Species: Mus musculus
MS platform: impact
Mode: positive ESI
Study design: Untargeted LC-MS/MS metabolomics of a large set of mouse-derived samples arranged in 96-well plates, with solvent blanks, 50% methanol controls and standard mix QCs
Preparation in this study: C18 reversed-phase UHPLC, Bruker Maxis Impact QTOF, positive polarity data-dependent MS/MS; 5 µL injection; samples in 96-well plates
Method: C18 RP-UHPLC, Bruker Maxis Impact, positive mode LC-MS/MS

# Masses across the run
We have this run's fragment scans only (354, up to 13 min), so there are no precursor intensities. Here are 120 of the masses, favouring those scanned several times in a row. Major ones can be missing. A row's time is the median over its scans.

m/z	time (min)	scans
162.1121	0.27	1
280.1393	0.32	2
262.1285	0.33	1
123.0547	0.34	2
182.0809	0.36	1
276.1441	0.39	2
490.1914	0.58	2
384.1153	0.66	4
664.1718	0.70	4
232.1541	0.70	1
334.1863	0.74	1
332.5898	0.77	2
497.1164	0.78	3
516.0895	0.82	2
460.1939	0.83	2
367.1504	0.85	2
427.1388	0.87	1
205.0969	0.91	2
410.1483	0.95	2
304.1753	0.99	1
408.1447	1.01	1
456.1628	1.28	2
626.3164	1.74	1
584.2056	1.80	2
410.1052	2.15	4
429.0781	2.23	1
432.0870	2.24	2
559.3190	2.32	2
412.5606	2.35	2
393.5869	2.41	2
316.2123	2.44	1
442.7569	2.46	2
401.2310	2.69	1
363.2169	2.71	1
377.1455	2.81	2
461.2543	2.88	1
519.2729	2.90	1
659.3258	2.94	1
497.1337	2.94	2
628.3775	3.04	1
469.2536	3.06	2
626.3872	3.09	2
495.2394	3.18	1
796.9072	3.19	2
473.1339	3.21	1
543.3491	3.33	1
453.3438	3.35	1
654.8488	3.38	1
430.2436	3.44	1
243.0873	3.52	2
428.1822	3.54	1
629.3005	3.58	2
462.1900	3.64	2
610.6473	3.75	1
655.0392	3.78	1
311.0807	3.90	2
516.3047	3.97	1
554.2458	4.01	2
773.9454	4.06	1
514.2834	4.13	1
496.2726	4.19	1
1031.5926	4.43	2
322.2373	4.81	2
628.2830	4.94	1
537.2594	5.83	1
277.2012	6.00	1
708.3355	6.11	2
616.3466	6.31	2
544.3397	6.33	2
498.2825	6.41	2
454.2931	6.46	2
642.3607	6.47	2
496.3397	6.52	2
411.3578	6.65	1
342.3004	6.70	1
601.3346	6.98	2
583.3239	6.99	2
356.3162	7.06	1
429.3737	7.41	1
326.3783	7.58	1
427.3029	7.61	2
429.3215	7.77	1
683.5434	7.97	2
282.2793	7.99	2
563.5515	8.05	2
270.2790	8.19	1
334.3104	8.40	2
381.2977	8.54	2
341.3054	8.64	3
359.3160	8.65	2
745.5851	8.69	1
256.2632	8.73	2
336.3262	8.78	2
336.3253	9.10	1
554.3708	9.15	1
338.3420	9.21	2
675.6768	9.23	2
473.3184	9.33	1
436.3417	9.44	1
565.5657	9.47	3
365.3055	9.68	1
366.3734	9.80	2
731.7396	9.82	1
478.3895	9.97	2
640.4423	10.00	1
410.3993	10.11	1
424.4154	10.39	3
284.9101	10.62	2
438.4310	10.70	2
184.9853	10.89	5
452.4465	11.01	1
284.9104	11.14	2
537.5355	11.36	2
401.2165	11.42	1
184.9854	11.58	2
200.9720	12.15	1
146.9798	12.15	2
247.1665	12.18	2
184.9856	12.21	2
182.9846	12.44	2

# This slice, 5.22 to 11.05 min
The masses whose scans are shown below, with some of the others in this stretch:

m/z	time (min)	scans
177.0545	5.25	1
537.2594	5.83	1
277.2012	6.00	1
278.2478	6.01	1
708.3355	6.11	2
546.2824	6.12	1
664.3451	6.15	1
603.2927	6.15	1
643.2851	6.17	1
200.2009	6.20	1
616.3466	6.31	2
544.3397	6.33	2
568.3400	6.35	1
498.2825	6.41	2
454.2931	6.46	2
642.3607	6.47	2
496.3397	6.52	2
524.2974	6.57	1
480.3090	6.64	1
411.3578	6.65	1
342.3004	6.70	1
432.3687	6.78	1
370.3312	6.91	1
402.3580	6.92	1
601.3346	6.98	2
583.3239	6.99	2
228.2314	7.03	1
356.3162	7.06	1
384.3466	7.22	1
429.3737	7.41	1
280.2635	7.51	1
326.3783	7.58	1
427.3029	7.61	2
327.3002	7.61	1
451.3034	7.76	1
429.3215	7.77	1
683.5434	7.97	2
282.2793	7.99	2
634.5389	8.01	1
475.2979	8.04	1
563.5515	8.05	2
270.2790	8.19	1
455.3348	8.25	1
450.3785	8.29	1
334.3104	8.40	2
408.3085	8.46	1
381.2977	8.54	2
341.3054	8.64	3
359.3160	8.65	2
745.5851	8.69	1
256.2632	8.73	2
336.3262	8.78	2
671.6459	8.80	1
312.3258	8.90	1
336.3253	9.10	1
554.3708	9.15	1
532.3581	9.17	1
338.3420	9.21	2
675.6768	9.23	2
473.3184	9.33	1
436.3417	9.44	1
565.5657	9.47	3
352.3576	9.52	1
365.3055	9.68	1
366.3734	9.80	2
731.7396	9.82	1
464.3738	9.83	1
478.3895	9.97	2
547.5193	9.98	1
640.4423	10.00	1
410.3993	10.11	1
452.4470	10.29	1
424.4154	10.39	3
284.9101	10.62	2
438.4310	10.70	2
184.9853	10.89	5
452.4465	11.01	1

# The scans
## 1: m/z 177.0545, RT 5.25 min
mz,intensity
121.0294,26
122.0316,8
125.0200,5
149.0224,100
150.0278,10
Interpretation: Ion formula probably C10H9O3+. This spectrum alone may not be enough to confirm it. Confidence 0.83.
Fragment ions: 149.0224 = C8H5O3+ loss of C2H4
Chance of each structure for C10H10O4 [M+H-H2O]+: 0.43 Monoethyl phthalate, CCOC(=O)c1ccccc1C(=O)O | 0.57 not listed

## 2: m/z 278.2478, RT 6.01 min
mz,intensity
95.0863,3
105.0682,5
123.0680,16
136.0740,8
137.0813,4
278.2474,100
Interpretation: Ion formula probably C18H32NO+.

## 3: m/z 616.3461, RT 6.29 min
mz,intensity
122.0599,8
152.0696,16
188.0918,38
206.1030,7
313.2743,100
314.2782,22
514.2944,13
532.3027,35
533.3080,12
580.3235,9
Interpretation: C27H55NO12P+; most likely C27H54NO12P as [M+H]+. No structure assigned. Confidence 0.92. Class: Glycerophospholipids.
Fragment ions: 580.3235 = C27H51NO10P+ loss of 2 H2O | 532.3027 = C26H47NO8P+ | 313.2743 = C22H35N+• | 188.0918 = C8H14NO4+ | 152.0696 = C8H10NO2+ | 122.0599 = C7H8NO+
Chance of each structure for C27H54NO12P [M+H]+: 0.41 CCCCCCCCCCCCCCCC(=O)OCC(O)COP(=O)(O)OCCNCC1(O)OCC(O)C(O)C1O | 0.13 CCCCCCCCCCCCCCCC(=O)OC(CO)COP(=O)(O)OCCNCC1(O)OCC(O)C(O)C1O | 0.46 not listed

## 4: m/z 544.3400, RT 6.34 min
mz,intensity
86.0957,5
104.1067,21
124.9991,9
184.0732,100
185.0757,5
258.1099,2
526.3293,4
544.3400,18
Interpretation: [M+H]+ of LPC 20:4, C28H50NO7P (rule-based lipid annotation).
Fragment ions: 544.3400 = C28H51NO7P+ (precursor) | 526.3293 = C28H49NO6P+ loss of H2O | 184.0732 = C5H15NO4P+ | 124.9991 = C2H6O4P+ | 104.1067 = C5H14NO+ | 86.0957 = C5H12N+

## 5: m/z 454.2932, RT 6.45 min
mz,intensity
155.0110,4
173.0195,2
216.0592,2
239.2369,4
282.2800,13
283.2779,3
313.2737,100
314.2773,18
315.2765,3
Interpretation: [M+H]+ of LPE 16:0, C21H44NO7P (rule-based lipid annotation).
Fragment ions: 313.2737 = C19H37O3+ | 239.2369 = C16H31O+

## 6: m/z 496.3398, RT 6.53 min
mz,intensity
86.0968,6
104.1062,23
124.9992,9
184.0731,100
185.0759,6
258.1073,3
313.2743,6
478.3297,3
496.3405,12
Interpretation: [M+H]+ of LPC 16:0, C24H50NO7P (rule-based lipid annotation). Branching and the place of the chain on the backbone are not determined.
Fragment ions: 496.3405 = C24H51NO7P+ (precursor) | 184.0731 = C5H15NO4P+ | 124.9992 = C2H6O4P+ | 104.1062 = C5H14NO+ | 86.0968 = C5H12N+

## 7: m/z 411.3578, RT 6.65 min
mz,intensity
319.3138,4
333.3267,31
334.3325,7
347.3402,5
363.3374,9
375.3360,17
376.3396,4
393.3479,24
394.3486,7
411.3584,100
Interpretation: Ion formula probably C24H47N2O3+. Confidence 0.80.
Fragment ions: 411.3584 = C24H47N2O3+ (precursor) | 393.3479 = C24H45N2O2+ loss of H2O | 375.3360 = C24H43N2O+ loss of 2 H2O | 347.3402 = C23H43N2+ loss of CH2O2 + H2O | 333.3267 = C22H41N2+ loss of C2H6O3

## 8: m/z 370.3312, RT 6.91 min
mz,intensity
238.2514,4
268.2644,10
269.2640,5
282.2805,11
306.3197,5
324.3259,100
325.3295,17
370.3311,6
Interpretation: Ranked ion formulas (unconfirmed): C22H44NO3+ 0.91. Top candidate: [M+H]+ of C22H43NO3. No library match.

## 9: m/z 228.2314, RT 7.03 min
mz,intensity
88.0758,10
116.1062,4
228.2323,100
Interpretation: C14H30NO+; most likely C14H29NO as [M+H]+. No structure assigned. A better scan would help confirm this. Confidence 0.74.
Fragment ions: 228.2323 = C14H30NO+ (precursor) | 116.1062 = C6H14NO+ | 88.0758 = C4H10NO+
Chance of each structure for C14H29NO [M+H]+: 0.26 Tetradecanamide, CCCCCCCCCCCCCC(N)=O | 0.10 N-hexyloctanamide, CCCCCCCC(=O)NCCCCCC | 0.07 N-hexyl-6-methylheptanamide, CCCCCCNC(=O)CCCCC(C)C | 0.03 CC(=O)NCCCCCCCCCC(C)C (in silico) | 0.54 not listed

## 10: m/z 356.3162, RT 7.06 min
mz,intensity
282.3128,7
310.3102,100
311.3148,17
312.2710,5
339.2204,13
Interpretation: C21H42NO3+; most likely C21H41NO3 as [M+H]+. No structure assigned. Confidence 0.74. Class: Carboxylic acids and derivatives.
Fragment ions: 310.3102 = C20H40NO+ loss of CH2O2

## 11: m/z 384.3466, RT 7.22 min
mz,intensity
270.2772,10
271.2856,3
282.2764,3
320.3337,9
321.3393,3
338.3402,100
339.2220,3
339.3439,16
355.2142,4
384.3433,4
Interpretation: C23H46NO3+; most likely C23H45NO3 as [M+H]+. No structure assigned. Confidence 0.72. Class: Carboxylic acids and derivatives.
Fragment ions: 384.3433 = C23H46NO3+ (precursor) | 338.3402 = C22H44NO+ loss of CH2O2
Chance of each structure for C23H45NO3 [M+H]+: 0.10 4-hydroxy-1-octadecylpyrrolidine-2-carboxylic acid, CCCCCCCCCCCCCCCCCCN1CC(O)CC1C(=O)O | 0.90 not listed

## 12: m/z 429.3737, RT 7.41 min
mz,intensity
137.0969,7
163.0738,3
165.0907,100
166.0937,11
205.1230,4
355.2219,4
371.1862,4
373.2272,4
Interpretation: By mass alone: 165.0907 C10H13O2+. Ranked ion formulas (unconfirmed): C29H49O2+ 0.66. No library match.

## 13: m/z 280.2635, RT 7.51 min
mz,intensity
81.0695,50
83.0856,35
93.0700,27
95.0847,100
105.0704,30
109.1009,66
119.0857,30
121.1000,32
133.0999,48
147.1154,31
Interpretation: Tentatively the lipid FA 18:2 amide (C18H33NO, [M+H]+). Confidence 0.65.
Fragment ions: 147.1154 = C11H15+ | 133.0999 = C10H13+ | 121.1000 = C9H13+ | 119.0857 = C9H11+ | 109.1009 = C8H13+ | 105.0704 = C8H9+ | 95.0847 = C7H11+ | 93.0700 = C7H9+ | 83.0856 = C6H11+ | 81.0695 = C6H9+

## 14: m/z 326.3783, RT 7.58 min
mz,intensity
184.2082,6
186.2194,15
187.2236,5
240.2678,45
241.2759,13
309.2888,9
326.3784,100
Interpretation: The ion is C22H48N+. Confidence 0.98. Class: Organonitrogen compounds. A better scan would help confirm this.
Fragment ions: 326.3784 = C22H48N+ (precursor) | 240.2678 = C16H34N+ loss of C6H14

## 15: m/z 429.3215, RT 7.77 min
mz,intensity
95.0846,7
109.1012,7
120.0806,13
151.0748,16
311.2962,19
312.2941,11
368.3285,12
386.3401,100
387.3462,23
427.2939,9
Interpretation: By mass alone: 120.0806 C8H10N+, 109.1012 C8H13+, 95.0846 C7H11+. No confident formula. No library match.

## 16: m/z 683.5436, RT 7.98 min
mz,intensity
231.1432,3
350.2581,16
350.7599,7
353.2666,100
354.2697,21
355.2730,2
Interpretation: The ion is C38H76NaO8+. Confidence 0.99.

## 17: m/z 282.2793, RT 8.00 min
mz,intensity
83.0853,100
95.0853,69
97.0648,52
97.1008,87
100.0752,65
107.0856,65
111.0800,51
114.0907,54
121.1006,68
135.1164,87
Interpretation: The ion is C18H36NO+. Confidence 1.00. Class: Fatty Acyls.
Fragment ions: 135.1164 = C10H15+ | 121.1006 = C9H13+ | 114.0907 = C6H12NO+ | 111.0800 = C7H11O+ | 107.0856 = C8H11+ | 100.0752 = C5H10NO+ | 97.1008 = C7H13+ | 97.0648 = C6H9O+ | 95.0853 = C7H11+ | 83.0853 = C6H11+

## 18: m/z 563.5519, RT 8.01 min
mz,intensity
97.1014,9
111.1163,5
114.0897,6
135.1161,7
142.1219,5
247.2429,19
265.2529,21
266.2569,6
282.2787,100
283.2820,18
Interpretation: The ion is C36H71N2O2+. Confidence 1.00. Class: Fatty Acyls.
Fragment ions: 282.2787 = C18H36NO+ | 142.1219 = C8H16NO+ | 135.1161 = C10H15+ | 111.1163 = C8H15+ | 97.1014 = C7H13+

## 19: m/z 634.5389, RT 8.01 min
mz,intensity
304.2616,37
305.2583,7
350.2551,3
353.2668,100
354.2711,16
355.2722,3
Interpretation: Ion formula probably C37H73NNaO5+. Another ion of the same compound would help confirm this. Confidence 0.77.
Fragment ions: 353.2668 = C21H37O4+ | 304.2616 = C20H34NO+

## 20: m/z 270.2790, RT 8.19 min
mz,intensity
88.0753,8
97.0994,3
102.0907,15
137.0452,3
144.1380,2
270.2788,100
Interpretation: C17H36NO+; most likely C17H35NO as [M+H]+. No structure assigned. Confidence 0.90.
Fragment ions: 270.2788 = C17H36NO+ (precursor) | 144.1380 = C8H18NO+ | 102.0907 = C5H12NO+ | 88.0753 = C4H10NO+

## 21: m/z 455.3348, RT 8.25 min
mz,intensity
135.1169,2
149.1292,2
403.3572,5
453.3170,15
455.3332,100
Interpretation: Ion formula probably C24H48NaO6+.

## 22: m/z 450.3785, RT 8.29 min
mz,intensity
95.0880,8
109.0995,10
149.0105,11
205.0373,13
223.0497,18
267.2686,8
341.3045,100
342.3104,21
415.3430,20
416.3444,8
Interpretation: Ion formula probably C24H52NO6+. Another ion of the same compound would help confirm this. Confidence 0.88.
Fragment ions: 341.3045 = C21H41O3+

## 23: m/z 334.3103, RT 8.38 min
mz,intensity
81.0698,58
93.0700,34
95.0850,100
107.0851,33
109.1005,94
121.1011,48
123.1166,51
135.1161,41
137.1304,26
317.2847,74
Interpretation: The ion is C22H40NO+. Confidence 1.00.
Fragment ions: 135.1161 = C10H15+ | 123.1166 = C9H15+ | 121.1011 = C9H13+ | 109.1005 = C8H13+ | 107.0851 = C8H11+ | 95.0850 = C7H11+ | 93.0700 = C7H9+ | 81.0698 = C6H9+

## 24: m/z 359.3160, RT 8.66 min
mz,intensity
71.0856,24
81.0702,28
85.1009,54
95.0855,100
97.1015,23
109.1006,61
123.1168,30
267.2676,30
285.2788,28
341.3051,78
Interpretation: Lipid MG 18:0 (C21H42O4, [M+H]+), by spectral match. Branching and the place of the chain on the backbone are not determined. Class: monoacylglycerol.
Fragment ions: 341.3051 = C21H41O3+ loss of H2O | 285.2788 = C18H37O2+ loss of C3H6O2 | 267.2676 = C18H35O+ loss of C3H8O3 | 123.1168 = C9H15+ | 109.1006 = C8H13+ | 97.1015 = C7H13+ | 95.0855 = C7H11+ | 85.1009 = C6H13+ | 81.0702 = C6H9+ | 71.0856 = C5H11+

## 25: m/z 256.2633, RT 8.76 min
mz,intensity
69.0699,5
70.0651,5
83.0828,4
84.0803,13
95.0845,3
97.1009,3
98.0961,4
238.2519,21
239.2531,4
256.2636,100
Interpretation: C16H34NO+; most likely C16H33NO as [M+H]+. No structure assigned. Confidence 0.98.
Fragment ions: 256.2636 = C16H34NO+ (precursor) | 238.2519 = C16H32N+ loss of H2O | 98.0961 = C6H12N+ | 97.1009 = C7H13+ | 95.0845 = C7H11+ | 84.0803 = C5H10N+ | 70.0651 = C4H8N+ | 69.0699 = C5H9+

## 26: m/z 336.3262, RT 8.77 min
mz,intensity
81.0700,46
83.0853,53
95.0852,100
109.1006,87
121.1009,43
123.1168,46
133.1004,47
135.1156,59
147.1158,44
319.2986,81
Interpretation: The ion is C22H42NO+. Confidence 0.99.
Fragment ions: 319.2986 = C22H39O+ loss of NH3 | 147.1158 = C11H15+ | 135.1156 = C10H15+ | 133.1004 = C10H13+ | 123.1168 = C9H15+ | 121.1009 = C9H13+ | 109.1006 = C8H13+ | 95.0852 = C7H11+ | 83.0853 = C6H11+ | 81.0700 = C6H9+

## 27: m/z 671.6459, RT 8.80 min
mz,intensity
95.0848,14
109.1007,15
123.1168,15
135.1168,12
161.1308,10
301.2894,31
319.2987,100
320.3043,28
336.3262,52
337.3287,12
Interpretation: Ion formula probably C44H83N2O2+. Another ion of the same compound would help confirm this. Confidence 0.69.
Fragment ions: 336.3262 = C22H42NO+ | 319.2987 = C22H39O+ | 135.1168 = C10H15+ | 123.1168 = C9H15+ | 109.1007 = C8H13+ | 95.0848 = C7H11+

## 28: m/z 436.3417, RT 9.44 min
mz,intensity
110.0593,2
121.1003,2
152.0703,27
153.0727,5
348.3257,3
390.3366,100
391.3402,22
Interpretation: C26H46NO4+; most likely C26H45NO4 as [M+H]+. No structure assigned. Confidence 0.70.
Fragment ions: 390.3366 = C25H44NO2+ loss of CH2O2 | 152.0703 = C8H10NO2+

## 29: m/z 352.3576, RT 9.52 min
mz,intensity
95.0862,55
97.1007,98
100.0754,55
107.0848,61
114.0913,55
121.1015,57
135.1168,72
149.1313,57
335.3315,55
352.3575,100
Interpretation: C23H46NO+; most likely C23H45NO as [M+H]+. No structure assigned. Confidence 0.93. Class: Fatty Acyls.
Fragment ions: 352.3575 = C23H46NO+ (precursor) | 149.1313 = C11H17+ | 135.1168 = C10H15+ | 121.1015 = C9H13+ | 114.0913 = C6H12NO+ | 107.0848 = C8H11+ | 100.0754 = C5H10NO+ | 97.1007 = C7H13+ | 95.0862 = C7H11+

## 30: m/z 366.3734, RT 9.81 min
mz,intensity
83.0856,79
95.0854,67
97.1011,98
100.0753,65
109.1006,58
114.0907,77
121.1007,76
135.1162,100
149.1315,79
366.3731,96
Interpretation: The ion is C24H48NO+. Confidence 1.00. Class: Fatty Acyls.
Fragment ions: 366.3731 = C24H48NO+ (precursor) | 149.1315 = C11H17+ | 135.1162 = C10H15+ | 121.1007 = C9H13+ | 114.0907 = C6H12NO+ | 109.1006 = C8H13+ | 100.0753 = C5H10NO+ | 97.1011 = C7H13+ | 95.0854 = C7H11+ | 83.0856 = C6H11+

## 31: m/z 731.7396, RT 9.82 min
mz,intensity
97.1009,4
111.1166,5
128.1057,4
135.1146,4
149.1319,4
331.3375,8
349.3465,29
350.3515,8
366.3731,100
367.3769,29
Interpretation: The ion is C48H95N2O2+. Confidence 0.93.
Fragment ions: 366.3731 = C24H48NO+ | 349.3465 = C24H45O+ | 111.1166 = C8H15+

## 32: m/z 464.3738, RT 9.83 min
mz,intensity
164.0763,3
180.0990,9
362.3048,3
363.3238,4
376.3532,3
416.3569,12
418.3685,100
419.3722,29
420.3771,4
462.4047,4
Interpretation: Ion formula probably C28H50NO4+.

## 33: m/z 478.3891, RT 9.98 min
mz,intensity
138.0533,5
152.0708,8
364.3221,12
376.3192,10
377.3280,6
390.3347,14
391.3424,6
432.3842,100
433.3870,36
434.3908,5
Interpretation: The ion is C29H52NO4+.

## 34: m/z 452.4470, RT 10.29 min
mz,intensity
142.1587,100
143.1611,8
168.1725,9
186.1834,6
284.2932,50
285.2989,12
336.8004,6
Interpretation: Ion formula probably C29H58NO2+. Confidence 0.70.
Fragment ions: 284.2932 = C18H38NO+ | 142.1587 = C9H20N+

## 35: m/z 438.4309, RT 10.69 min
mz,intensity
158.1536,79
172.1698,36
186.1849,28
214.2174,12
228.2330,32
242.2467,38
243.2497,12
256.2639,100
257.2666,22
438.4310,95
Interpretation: Ion formula probably C28H56NO2+.

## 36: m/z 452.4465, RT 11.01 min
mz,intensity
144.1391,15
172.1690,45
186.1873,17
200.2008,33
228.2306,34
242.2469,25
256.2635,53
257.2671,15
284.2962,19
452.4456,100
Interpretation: Ion formula probably C29H58NO2+. Confidence 0.75.
Fragment ions: 452.4456 = C29H58NO2+ (precursor) | 256.2635 = C16H34NO+ | 242.2469 = C15H32NO+ | 228.2306 = C14H30NO+ | 200.2008 = C12H26NO+ | 172.1690 = C10H22NO+

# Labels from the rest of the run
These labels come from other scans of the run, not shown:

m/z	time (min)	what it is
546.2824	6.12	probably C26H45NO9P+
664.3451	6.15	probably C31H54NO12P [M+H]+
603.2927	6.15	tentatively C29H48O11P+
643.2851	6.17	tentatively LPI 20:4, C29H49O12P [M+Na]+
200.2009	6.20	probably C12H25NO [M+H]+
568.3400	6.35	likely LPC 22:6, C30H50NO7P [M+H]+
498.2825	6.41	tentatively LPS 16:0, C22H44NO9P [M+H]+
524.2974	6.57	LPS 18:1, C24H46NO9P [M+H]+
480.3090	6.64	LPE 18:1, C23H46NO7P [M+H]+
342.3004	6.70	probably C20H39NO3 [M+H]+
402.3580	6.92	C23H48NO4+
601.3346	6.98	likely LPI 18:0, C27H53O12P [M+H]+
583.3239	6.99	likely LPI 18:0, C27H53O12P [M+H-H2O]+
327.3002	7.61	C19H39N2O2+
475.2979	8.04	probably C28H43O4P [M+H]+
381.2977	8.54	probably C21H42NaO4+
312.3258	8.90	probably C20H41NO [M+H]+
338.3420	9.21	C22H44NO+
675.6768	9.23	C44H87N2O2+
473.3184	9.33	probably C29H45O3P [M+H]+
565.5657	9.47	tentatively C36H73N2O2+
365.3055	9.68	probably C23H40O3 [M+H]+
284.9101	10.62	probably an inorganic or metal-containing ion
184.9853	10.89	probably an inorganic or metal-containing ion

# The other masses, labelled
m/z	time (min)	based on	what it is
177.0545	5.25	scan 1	tentatively C10H9O3+
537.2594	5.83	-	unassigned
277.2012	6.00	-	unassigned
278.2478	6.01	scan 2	tentatively C18H32NO+
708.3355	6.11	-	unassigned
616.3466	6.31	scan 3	probably C27H54NO12P [M+H]+
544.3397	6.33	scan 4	LPC 20:4, C28H50NO7P [M+H]+
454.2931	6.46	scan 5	LPE 16:0, C21H44NO7P [M+H]+
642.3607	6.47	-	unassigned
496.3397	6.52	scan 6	LPC 16:0, C24H50NO7P [M+H]+
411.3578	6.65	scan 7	tentatively C24H47N2O3+
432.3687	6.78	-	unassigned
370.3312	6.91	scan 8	unassigned
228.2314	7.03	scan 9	probably C14H29NO [M+H]+
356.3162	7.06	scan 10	probably C21H41NO3 [M+H]+
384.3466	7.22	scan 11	probably C23H45NO3 [M+H]+
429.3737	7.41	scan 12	unassigned
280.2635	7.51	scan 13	tentatively FA 18:2 amide, C18H33NO [M+H]+
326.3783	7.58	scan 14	probably C22H48N+
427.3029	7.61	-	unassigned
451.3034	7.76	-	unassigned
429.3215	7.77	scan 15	unassigned
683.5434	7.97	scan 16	C38H76NaO8+
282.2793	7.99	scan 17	C18H36NO+
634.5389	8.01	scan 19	tentatively C37H73NNaO5+
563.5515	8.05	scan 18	C36H71N2O2+
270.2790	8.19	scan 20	probably C17H35NO [M+H]+
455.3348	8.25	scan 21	tentatively C24H48NaO6+
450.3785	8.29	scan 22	tentatively C24H52NO6+
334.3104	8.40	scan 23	C22H40NO+
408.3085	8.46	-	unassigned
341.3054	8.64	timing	probably [M+H-H2O]+ of the molecule that gives 359.3160 (putatively MG 18:0)
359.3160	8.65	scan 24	putatively MG 18:0, C21H42O4 [M+H]+
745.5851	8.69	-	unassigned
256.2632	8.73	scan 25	probably C16H33NO [M+H]+
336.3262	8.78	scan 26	C22H42NO+
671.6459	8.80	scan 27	tentatively C44H83N2O2+
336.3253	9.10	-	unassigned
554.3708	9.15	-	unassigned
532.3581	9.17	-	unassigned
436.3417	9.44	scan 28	probably C26H45NO4 [M+H]+
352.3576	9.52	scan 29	probably C23H45NO [M+H]+
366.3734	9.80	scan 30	C24H48NO+
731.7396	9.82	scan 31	C48H95N2O2+
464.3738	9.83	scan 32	tentatively C28H50NO4+
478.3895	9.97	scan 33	probably C29H52NO4+
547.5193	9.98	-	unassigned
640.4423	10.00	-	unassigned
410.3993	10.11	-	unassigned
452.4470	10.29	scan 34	tentatively C29H58NO2+
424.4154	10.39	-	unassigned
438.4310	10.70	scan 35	tentatively C28H56NO2+
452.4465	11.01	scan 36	tentatively C29H58NO2+

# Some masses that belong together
- At 8.65 min, 2 masses probably come from one molecule, putatively MG 18:0 (C21H42O4): 359.3160 [M+H]+ and 341.3054 [M+H-H2O]+.